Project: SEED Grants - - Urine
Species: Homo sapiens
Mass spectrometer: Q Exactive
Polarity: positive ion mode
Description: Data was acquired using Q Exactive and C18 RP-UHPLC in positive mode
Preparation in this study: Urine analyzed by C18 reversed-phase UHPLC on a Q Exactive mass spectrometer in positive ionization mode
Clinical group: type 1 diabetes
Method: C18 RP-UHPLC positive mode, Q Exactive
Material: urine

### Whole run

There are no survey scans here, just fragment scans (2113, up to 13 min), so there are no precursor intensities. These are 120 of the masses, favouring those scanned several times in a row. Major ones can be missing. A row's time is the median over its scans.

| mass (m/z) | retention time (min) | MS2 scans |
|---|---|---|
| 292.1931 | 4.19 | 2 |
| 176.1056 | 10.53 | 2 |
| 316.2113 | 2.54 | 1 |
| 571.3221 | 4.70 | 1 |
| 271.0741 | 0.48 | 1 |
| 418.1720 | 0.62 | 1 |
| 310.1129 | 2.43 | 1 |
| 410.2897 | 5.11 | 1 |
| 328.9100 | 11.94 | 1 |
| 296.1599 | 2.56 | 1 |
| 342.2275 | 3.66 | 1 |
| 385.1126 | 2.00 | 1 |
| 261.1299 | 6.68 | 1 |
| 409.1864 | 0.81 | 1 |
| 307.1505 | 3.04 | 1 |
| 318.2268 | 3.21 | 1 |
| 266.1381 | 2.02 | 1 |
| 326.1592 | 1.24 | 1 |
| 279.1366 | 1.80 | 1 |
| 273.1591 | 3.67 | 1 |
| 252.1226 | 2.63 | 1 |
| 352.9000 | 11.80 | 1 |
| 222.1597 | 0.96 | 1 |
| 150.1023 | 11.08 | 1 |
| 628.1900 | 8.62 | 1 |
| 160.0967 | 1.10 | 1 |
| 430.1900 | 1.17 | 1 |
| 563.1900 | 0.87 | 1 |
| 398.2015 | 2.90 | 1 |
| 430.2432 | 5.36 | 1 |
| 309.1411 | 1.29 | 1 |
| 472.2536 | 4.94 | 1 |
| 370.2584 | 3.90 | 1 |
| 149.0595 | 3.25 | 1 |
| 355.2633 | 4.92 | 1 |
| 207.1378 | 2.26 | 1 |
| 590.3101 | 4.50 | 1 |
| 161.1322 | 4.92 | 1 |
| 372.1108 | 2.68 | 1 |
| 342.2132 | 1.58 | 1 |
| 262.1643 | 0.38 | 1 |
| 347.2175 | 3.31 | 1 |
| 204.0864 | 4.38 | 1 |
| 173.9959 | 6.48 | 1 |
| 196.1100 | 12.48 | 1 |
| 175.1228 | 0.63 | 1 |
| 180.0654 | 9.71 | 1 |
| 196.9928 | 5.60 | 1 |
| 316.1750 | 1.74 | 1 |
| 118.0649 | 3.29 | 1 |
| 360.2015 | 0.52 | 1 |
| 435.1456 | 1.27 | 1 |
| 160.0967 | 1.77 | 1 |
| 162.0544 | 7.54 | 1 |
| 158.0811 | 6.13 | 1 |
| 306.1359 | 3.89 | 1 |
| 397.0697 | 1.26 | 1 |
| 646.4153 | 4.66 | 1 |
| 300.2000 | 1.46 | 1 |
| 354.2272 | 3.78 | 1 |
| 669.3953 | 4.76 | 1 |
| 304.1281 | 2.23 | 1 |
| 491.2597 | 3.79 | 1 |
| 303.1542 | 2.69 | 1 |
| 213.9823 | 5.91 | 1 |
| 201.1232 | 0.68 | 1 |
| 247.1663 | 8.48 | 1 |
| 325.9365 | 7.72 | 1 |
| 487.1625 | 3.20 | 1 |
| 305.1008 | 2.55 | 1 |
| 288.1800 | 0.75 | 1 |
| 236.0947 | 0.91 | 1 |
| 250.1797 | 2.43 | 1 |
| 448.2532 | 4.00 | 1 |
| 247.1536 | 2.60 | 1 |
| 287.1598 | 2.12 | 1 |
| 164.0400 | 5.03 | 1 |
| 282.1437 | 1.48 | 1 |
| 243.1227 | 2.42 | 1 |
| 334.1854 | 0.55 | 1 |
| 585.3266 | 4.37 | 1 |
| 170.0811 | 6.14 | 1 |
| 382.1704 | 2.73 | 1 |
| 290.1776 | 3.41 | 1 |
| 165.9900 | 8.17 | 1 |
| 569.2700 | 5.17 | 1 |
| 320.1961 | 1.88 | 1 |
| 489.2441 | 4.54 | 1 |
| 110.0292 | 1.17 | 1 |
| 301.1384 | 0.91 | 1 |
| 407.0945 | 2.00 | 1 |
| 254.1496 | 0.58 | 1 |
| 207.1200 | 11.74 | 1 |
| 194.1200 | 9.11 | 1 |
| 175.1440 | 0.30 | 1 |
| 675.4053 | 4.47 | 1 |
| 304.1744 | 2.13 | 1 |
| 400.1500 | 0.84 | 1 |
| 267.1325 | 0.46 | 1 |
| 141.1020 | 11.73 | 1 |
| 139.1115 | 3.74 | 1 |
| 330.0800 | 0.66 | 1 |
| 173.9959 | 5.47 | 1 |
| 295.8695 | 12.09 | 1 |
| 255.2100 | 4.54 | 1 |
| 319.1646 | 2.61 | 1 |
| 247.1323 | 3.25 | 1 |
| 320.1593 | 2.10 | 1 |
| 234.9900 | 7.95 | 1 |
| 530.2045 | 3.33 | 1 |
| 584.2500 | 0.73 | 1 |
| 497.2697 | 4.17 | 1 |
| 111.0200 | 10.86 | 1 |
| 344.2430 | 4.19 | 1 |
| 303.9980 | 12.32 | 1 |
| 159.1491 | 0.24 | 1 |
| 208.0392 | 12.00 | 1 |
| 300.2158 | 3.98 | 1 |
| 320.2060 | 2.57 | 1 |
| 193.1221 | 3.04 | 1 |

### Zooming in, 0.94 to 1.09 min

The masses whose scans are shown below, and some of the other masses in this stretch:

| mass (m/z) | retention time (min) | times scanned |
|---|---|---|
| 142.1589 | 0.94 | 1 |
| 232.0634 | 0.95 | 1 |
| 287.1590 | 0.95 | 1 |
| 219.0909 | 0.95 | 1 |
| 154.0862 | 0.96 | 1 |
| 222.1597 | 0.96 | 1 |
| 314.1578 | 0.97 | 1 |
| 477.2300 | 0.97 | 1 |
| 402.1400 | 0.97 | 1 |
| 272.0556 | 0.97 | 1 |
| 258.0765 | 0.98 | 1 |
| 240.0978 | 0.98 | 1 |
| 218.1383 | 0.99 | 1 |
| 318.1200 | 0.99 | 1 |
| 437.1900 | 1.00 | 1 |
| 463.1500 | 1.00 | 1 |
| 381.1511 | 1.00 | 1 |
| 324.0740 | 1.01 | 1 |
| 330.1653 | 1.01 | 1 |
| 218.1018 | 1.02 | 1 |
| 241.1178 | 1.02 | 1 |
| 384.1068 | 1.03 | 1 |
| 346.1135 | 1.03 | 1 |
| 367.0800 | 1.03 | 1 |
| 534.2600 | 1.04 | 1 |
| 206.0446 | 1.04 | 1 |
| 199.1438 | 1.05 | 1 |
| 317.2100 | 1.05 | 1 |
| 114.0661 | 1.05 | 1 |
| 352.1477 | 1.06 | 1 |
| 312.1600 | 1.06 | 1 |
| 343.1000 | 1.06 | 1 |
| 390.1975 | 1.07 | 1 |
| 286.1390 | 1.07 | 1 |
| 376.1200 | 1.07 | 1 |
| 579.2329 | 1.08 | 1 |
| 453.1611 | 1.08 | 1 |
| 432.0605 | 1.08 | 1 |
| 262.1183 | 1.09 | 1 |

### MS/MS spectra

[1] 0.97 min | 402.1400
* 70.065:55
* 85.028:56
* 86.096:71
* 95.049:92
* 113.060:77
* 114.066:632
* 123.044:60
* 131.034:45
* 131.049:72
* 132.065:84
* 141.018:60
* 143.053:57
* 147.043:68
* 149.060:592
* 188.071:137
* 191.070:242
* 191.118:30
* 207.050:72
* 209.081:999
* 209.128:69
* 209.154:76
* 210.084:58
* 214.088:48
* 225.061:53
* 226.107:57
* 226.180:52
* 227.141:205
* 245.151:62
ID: Ion C17H24NO10+, likely [M+NH4]+ of C17H20O10; structure open. Confidence 0.76.
Peak assignments: 226.107 C11H16NO4+ | 225.061 C7H13O8+ | 209.154 C13H21O2+ | 209.081 C11H13O4+ | 207.050 C7H11O7+ | 191.070 C11H11O3+ | 188.071 C11H10NO2+ | 149.060 C9H9O2+ | 147.043 C9H7O2+ | 141.018 C6H5O4+ | 131.049 C9H7O+ | 131.034 C5H7O4+ | 123.044 C7H7O2+ | 113.060 C6H9O2+ | 95.049 C6H7O+ | 85.028 C4H5O2+

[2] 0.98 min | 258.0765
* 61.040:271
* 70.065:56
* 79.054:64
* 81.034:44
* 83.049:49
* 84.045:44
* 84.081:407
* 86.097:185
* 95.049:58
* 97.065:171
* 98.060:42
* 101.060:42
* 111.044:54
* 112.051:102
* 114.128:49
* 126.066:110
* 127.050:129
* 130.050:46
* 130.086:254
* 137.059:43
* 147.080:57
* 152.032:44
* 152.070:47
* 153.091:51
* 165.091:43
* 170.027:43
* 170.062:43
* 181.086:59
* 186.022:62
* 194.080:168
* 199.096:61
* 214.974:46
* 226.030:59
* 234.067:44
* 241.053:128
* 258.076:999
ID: Ion C9H17NNaO4S+, likely [M+Na]+ of C9H17NO4S; structure open. Confidence 0.92. Likely class: Carboxylic acids and derivatives. This ion alone may not settle the call.
Peak assignments: 258.076 C9H17NNaO4S+ (precursor) | 170.062 C6H13NNaOS+ (C3H4O3 lost) | 170.027 C7H8NO2S+ | 153.091 C9H13O2+ | 152.070 C8H10NO2+ | 152.032 C5H7NNaO3+ | 137.059 C8H9O2+ | 130.086 C6H12NO2+ | 130.050 C5H8NO3+ | 114.128 C7H16N+ | 111.044 C6H7O2+ | 101.060 C5H9O2+ | 98.060 C5H8NO+ | 97.065 C6H9O+ | 95.049 C6H7O+ | 86.097 C5H12N+ | 84.081 C5H10N+ | 84.045 C4H6NO+ | 83.049 C5H7O+ | 81.034 C5H5O+ | 79.054 C6H7+ | 70.065 C4H8N+

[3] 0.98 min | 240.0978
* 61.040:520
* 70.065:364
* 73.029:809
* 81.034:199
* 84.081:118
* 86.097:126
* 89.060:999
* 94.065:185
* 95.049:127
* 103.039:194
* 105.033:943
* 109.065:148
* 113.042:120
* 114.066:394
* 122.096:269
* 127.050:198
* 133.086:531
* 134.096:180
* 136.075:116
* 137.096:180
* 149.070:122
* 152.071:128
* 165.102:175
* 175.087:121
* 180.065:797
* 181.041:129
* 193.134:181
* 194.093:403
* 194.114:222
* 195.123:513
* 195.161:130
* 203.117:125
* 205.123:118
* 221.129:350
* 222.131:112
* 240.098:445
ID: Best ion formula, uncertain: C10H14N3O4+. Confidence 0.76.
Peak assignments: 240.098 C10H14N3O4+ (precursor) | 194.093 C9H12N3O2+ (CH2O2 lost) | 180.065 C9H10NO3+ (CH4N2O lost) | 165.102 C9H13N2O+ (CHNO3 lost) | 152.071 C8H10NO2+ (C2H4N2O2 lost) | 149.070 C8H9N2O+ (C2H5NO3 lost) | 137.096 C9H13O+ | 136.075 C8H10NO+ | 134.096 C9H12N+ | 127.050 C5H7N2O2+ | 122.096 C8H12N+ | 114.066 C4H8N3O+ | 109.065 C7H9O+ | 105.033 C7H5O+ | 103.039 C4H7O3+ | 95.049 C6H7O+ | 94.065 C6H8N+ | 89.060 C4H9O2+ | 84.081 C5H10N+ | 81.034 C5H5O+ | 73.029 C3H5O2+ | 70.065 C4H8N+

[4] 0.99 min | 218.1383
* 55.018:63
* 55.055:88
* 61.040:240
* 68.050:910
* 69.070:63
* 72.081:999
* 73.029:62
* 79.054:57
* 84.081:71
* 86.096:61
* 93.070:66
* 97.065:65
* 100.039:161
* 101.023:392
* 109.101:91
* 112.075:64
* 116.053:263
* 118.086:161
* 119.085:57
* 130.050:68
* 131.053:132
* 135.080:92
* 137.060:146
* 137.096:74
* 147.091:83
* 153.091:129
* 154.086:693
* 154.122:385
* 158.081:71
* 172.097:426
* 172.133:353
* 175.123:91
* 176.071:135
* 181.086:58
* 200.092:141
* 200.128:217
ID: Ion formula C10H20NO4+; adduct and structure open. Confidence 1.00.
Peak assignments: 200.128 C10H18NO3+ (H2O lost) | 172.133 C9H18NO2+ (CH2O2 lost) | 172.097 C8H14NO3+ (C2H6O lost) | 158.081 C7H12NO3+ (C3H8O lost) | 154.122 C9H16NO+ (CH2O2 + H2O lost) | 154.086 C8H12NO2+ | 153.091 C9H13O2+ | 137.096 C9H13O+ | 137.060 C8H9O2+ | 135.080 C9H11O+ | 130.050 C5H8NO3+ (C5H12O lost) | 119.085 C9H11+ | 118.086 C5H12NO2+ | 112.075 C6H10NO+ | 109.101 C8H13+ | 101.023 C4H5O3+ | 100.039 C4H6NO2+ | 97.065 C6H9O+ | 93.070 C7H9+ | 86.096 C5H12N+ | 84.081 C5H10N+ | 79.054 C6H7+ | 73.029 C3H5O2+ | 72.081 C4H10N+ | 69.070 C5H9+ | 68.050 C4H6N+ | 55.055 C4H7+ | 55.018 C3H3O+

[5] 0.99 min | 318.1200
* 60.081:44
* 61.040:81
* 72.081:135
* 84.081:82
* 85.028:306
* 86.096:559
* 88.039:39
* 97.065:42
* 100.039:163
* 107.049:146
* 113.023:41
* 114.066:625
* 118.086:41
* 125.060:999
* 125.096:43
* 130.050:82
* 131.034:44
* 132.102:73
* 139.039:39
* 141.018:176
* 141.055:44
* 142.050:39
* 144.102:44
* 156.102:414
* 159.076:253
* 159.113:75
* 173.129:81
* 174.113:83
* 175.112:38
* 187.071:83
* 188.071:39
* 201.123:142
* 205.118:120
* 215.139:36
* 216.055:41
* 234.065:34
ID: Ion formula C13H20NO8+; adduct and structure open. Confidence 1.00.
Peak assignments: 174.113 C8H16NO3+ | 156.102 C8H14NO2+ | 141.055 C7H9O3+ | 141.018 C6H5O4+ | 131.034 C5H7O4+ | 125.096 C8H13O+ | 125.060 C7H9O2+ | 113.023 C5H5O3+ | 107.049 C7H7O+ | 97.065 C6H9O+ | 85.028 C4H5O2+

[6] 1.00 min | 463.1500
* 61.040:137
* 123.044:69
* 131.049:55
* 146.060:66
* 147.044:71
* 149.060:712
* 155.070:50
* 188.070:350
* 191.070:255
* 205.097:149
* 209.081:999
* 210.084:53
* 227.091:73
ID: By mass alone: 123.044 C7H7O2+. Formula candidates: C25H23N2O7+, score 0.24. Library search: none.

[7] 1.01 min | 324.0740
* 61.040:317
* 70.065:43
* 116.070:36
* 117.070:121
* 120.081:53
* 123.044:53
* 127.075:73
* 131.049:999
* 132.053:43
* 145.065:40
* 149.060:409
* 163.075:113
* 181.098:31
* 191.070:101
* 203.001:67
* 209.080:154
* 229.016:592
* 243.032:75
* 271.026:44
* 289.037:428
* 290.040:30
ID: Ion C11H18NO8S+, likely [M+NH4]+ of C11H14O8S; structure open. Confidence 0.93.
Peak assignments: 289.037 C11H13O7S+ (H2O + NH3 lost) | 271.026 C11H11O6S+ (2 H2O + NH3 lost) | 243.032 C10H11O5S+ | 229.016 C9H9O5S+ | 203.001 C7H7O5S+ | 163.075 C10H11O2+ | 149.060 C9H9O2+ | 131.049 C9H7O+ | 127.075 C7H11O2+ | 123.044 C7H7O2+ | 117.070 C9H9+
Chance of each structure for C11H14O8S [M+NH4]+: 4-hydroxy-5-(4-hydroxy-3-sulfooxyphenyl)pentanoic acid, O=C(O)CCC(O)Cc1ccc(O)c(OS(=O)(=O)O)c1 (25%) | 4-Hydroxy-5-(3',4'-dihydroxyphenyl)-valeric acid 4'-sulfate, O=C(O)CCC(O)Cc1ccc(OS(=O)(=O)O)c(O)c1 (7%) | 4-hydroxy-5-(dihydroxyphenyl)-valeric acid-O-sulphate, O=C(CCC(O)Cc1ccc(O)c(O)c1)OS(=O)(=O)O (3%) | not listed (65%)

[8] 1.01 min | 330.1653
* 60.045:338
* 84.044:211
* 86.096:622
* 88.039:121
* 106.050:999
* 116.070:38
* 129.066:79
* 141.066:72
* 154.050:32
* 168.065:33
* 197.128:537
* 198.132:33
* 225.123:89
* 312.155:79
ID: Ion formula C14H24N3O6+; adduct and structure open. Confidence 1.00.
Peak assignments: 312.155 C14H22N3O5+ (H2O lost) | 225.123 C11H17N2O3+ | 197.128 C10H17N2O2+ | 141.066 C6H9N2O2+ | 129.066 C5H9N2O2+ | 106.050 C3H8NO3+ | 88.039 C3H6NO2+ | 86.096 C5H12N+ | 84.044 C4H6NO+ | 60.045 C2H6NO+
Chance of each structure: Glu-Leu-Ser, CC(C)CC(NC(=O)C(N)CCC(=O)O)C(=O)NC(CO)C(=O)O as [M+H-H2O]+ (12%) | CC(C)CC(NC(=O)C1CCC(=O)N1)C(=O)NC(CO)C(=O)O as [M+H]+ (in silico) (7%) | Glu-Ile-Ser, CCC(C)C(NC(=O)C(N)CCC(=O)O)C(=O)NC(CO)C(=O)O as [M+H-H2O]+ (4%) | not listed (77%)

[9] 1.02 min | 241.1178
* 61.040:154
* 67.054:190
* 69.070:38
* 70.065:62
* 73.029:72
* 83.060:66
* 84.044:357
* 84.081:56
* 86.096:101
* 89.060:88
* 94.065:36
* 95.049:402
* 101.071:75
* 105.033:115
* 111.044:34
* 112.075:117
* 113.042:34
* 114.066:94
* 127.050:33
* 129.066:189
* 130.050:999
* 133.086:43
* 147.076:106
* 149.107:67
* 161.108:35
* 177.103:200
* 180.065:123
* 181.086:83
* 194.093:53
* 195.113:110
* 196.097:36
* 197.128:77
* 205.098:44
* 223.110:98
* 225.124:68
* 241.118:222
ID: [M+H]+ of C11H16N2O4; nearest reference CC=CC=CC(=O)NC(CCC(N)=O)C(=O)O, or a close isomer.
Peak assignments: 241.118 C11H17N2O4+ (precursor) | 196.097 C10H14NO3+ (CH3NO lost) | 195.113 C10H15N2O2+ (CH2O2 lost) | 181.086 C10H13O3+ (CH4N2O lost) | 177.103 C10H13N2O+ (CH2O2 + H2O lost) | 147.076 C5H11N2O3+ (C6H6O lost) | 130.050 C5H8NO3+ | 129.066 C5H9N2O2+ | 112.075 C6H10NO+ | 101.071 C4H9N2O+ | 95.049 C6H7O+ | 84.044 C4H6NO+ | 83.060 C4H7N2+ | 70.065 C4H8N+ | 69.070 C5H9+ | 67.054 C5H7+

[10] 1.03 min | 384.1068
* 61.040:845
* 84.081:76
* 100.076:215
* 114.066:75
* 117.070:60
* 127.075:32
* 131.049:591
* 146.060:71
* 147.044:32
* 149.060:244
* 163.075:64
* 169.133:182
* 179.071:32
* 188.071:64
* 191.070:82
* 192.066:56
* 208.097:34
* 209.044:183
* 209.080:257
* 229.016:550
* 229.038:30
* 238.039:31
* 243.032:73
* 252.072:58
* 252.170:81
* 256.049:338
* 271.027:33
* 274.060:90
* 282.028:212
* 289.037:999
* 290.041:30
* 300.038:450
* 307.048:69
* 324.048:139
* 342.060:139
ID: Neutral losses: C3H6 to 342.060. By mass alone: 169.133 C9H17N2O+, 117.070 C9H9+, 114.066 C4H8N3O+, 100.076 C5H10NO+, 84.081 C5H10N+. Formula candidates: C12H22N3O9S+, score 0.23. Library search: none.

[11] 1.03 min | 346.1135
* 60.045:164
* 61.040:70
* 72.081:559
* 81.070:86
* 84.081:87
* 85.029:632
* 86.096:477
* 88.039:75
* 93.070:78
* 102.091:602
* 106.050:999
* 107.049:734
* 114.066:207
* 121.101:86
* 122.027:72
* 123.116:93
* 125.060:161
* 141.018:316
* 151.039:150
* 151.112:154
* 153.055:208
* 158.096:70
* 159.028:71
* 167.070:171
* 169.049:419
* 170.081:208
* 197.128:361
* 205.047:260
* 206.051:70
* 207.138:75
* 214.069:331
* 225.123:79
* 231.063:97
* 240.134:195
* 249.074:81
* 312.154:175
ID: Ion formula C14H20NO9+; adduct and structure open. Confidence 0.97.
Peak assignments: 170.081 C8H12NO3+ | 169.049 C8H9O4+ | 167.070 C9H11O3+ | 159.028 C6H7O5+ | 158.096 C11H12N+ | 153.055 C8H9O3+ | 151.112 C10H15O+ | 151.039 C8H7O3+ | 141.018 C6H5O4+ | 125.060 C7H9O2+ | 123.116 C9H15+ | 121.101 C9H13+ | 107.049 C7H7O+ | 106.050 C3H8NO3+ | 102.091 C5H12NO+ | 93.070 C7H9+ | 88.039 C3H6NO2+ | 86.096 C5H12N+ | 85.029 C4H5O2+ | 84.081 C5H10N+ | 81.070 C6H9+ | 72.081 C4H10N+ | 60.045 C2H6NO+

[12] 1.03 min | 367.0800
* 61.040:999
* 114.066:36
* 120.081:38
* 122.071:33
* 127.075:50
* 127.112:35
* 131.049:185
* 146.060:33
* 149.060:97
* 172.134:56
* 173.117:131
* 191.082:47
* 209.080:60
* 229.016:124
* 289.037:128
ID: Formula candidates: C12H19N2O9S+, score 0.76. Top candidate: [M+H]+ of C12H18N2O9S. Under C12H19N2O9S+: peaks explained: 289.037 C11H13O7S+, 229.016 C9H9O5S+, 209.080 C11H13O4+, 191.082 C10H11N2O2+, 173.117 C9H17O3+, 172.134 C9H18NO2+, 149.060 C9H9O2+, 131.049 C9H7O+, 127.075 C7H11O2+. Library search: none.

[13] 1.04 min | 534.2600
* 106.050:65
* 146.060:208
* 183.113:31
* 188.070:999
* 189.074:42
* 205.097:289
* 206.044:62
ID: By mass alone: 106.050 C3H8NO3+. Formula candidates: C30H36N3O6+, score 0.12. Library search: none.

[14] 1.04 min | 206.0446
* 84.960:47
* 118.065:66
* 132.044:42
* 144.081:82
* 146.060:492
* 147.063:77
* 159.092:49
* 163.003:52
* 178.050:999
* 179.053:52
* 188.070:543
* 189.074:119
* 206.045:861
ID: [M+H]+ of C10H7NO4, probably xanthurenic acid, O=C(O)c1cc(O)c2cccc(O)c2n1. Confidence 0.75. Likely class: Quinolines and derivatives.
Peak assignments: 206.045 C10H8NO4+ (precursor) | 178.050 C9H8NO3+ (CO lost) | 132.044 C8H6NO+ (C2H2O3 lost) | 118.065 C8H8N+ (C2O4 lost)
Chance of each structure for C10H7NO4 [M+H]+: xanthurenic acid, O=C(O)c1cc(O)c2cccc(O)c2n1 (75%) | not listed (25%)

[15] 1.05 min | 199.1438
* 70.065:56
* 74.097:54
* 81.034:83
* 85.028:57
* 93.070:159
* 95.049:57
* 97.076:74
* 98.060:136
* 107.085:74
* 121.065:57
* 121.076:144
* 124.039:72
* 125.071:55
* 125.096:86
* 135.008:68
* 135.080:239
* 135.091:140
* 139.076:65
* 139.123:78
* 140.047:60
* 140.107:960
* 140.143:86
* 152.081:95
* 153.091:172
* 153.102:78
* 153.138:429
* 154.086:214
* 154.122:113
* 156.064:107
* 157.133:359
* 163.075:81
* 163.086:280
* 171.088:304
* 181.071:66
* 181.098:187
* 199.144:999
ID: Ion C10H19N2O2+, likely [M+H]+ of C10H18N2O2; structure open. Confidence 0.76.
Peak assignments: 199.144 C10H19N2O2+ (precursor) | 157.133 C8H17N2O+ (C2H2O lost) | 154.122 C9H16NO+ (CH3NO lost) | 154.086 C8H12NO2+ (C2H7N lost) | 153.138 C9H17N2+ (CH2O2 lost) | 153.102 C8H13N2O+ (C2H6O lost) | 153.091 C9H13O2+ (CH6N2 lost) | 140.143 C9H18N+ (CHNO2 lost) | 140.107 C8H14NO+ (C2H5NO lost) | 139.123 C8H15N2+ (C2H4O2 lost) | 139.076 C8H11O2+ (C2H8N2 lost) | 135.091 C8H11N2+ | 135.080 C9H11O+ | 125.096 C8H13O+ (C2H6N2O lost) | 125.071 C6H9N2O+ (C4H10O lost) | 121.076 C7H9N2+ | 121.065 C8H9O+ | 107.085 C8H11+ (C2H8N2O2 lost) | 98.060 C5H8NO+ | 97.076 C5H9N2+ | 95.049 C6H7O+ | 93.070 C7H9+ | 85.028 C4H5O2+ | 81.034 C5H5O+ | 74.097 C4H12N+ | 70.065 C4H8N+

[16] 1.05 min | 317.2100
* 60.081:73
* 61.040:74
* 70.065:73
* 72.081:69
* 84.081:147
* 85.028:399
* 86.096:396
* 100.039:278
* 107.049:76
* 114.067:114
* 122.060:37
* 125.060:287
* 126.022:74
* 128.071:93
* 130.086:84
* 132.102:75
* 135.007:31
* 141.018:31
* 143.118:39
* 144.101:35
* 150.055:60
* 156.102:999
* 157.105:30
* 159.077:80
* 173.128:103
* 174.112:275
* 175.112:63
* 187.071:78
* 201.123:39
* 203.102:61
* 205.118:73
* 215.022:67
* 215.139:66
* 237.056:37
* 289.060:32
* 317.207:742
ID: By mass alone: 125.060 C7H9O2+, 107.049 C7H7O+, 100.039 C4H6NO2+, 86.096 C5H12N+, 85.028 C4H5O2+, 84.081 C5H10N+, 72.081 C4H10N+, 70.065 C4H8N+, 60.081 C3H10N+. Possible markers: 86.096 (leucine or isoleucine immonium), 85.028 (the acylcarnitine marker). Formula: undetermined. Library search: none.

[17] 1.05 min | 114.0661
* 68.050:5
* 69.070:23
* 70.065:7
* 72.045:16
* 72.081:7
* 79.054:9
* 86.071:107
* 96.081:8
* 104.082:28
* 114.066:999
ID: Tentatively Creatinine, CN1CC(=O)NC1=N (C4H7N3O, [M+H]+). Confidence 0.53.
Peak assignments: 114.066 C4H8N3O+ (precursor) | 86.071 C3H8N3+ (CO lost) | 72.045 C3H6NO+ (CH2N2 lost)
Chance of each structure: Creatinine, CN1CC(=O)NC1=N as [M+H]+ (53%) | Creatine, CN(CC(=O)O)C(=N)N as [M+H-H2O]+ (7%) | not listed (40%)

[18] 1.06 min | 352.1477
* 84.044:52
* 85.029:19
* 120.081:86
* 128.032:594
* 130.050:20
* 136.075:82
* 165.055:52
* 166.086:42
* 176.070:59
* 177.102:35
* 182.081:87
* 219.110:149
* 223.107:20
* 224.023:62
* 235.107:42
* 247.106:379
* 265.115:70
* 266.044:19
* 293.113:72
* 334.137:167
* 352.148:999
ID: Ion C14H23N3NaO6+, likely [M+Na]+ of C14H23N3O6; structure open. Confidence 0.93.
Peak assignments: 352.148 C14H23N3NaO6+ (precursor) | 334.137 C14H21N3NaO5+ (H2O lost) | 293.113 C14H17N2O5+ | 265.115 C11H18N2NaO4+ (C3H5NO2 lost) | 247.106 C11H16N2NaO3+ | 235.107 C12H15N2O3+ | 219.110 C10H16N2NaO2+ | 182.081 C9H12NO3+ | 177.102 C10H13N2O+ | 176.070 C10H10NO2+ | 166.086 C9H12NO2+ | 165.055 C9H9O3+ | 136.075 C8H10NO+ | 128.032 C3H7NNaO3+ | 120.081 C8H10N+ | 84.044 C4H6NO+

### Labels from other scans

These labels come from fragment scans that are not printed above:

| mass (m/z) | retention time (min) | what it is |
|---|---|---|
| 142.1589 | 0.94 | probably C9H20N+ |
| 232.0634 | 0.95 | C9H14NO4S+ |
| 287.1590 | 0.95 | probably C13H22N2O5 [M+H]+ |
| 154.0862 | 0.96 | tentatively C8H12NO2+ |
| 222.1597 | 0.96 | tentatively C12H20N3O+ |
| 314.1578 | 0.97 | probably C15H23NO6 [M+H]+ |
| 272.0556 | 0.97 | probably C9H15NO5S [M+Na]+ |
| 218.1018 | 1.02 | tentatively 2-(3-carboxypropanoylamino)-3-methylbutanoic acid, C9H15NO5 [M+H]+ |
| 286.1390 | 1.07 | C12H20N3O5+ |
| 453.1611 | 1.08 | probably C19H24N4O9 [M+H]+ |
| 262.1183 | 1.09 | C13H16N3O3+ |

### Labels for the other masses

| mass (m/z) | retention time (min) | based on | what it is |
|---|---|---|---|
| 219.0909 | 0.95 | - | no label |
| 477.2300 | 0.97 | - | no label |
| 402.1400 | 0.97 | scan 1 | probably C17H20O10 [M+NH4]+ |
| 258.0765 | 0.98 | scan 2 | probably C9H17NO4S [M+Na]+ |
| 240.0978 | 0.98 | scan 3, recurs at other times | tentatively C10H14N3O4+ (perhaps background, or a peak's tail) |
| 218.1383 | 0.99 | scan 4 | C10H20NO4+ |
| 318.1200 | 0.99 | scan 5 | C13H20NO8+ |
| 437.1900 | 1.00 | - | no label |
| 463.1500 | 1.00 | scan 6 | no label |
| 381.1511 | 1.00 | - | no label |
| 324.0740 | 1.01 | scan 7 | probably C11H14O8S [M+NH4]+ |
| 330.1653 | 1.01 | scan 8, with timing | probably [M+H]+ of the molecule that gives 352.1477 (C14H23N3O6) |
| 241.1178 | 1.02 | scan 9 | tentatively CC=CC=CC(=O)NC(CCC(N)=O)C(=O)O or an isomer, C11H16N2O4 [M+H]+ |
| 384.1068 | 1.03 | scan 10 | no label |
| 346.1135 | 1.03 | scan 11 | C14H20NO9+ |
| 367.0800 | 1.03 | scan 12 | no label |
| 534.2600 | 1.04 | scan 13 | no label |
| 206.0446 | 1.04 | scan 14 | likely xanthurenic acid, C10H7NO4 [M+H]+ |
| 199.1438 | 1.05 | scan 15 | probably C10H18N2O2 [M+H]+ |
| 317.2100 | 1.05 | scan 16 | no label |
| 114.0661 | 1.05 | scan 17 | tentatively Creatinine, C4H7N3O [M+H]+ |
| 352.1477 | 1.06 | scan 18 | probably C14H23N3O6 [M+Na]+ |
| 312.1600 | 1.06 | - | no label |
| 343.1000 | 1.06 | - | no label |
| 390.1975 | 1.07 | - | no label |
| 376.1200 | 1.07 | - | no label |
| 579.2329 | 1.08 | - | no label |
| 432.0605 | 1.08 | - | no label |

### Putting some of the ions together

- At 1.06 min, 2 masses probably come from one molecule, C14H23N3O6: 352.1477 [M+Na]+ and 330.1653 [M+H]+.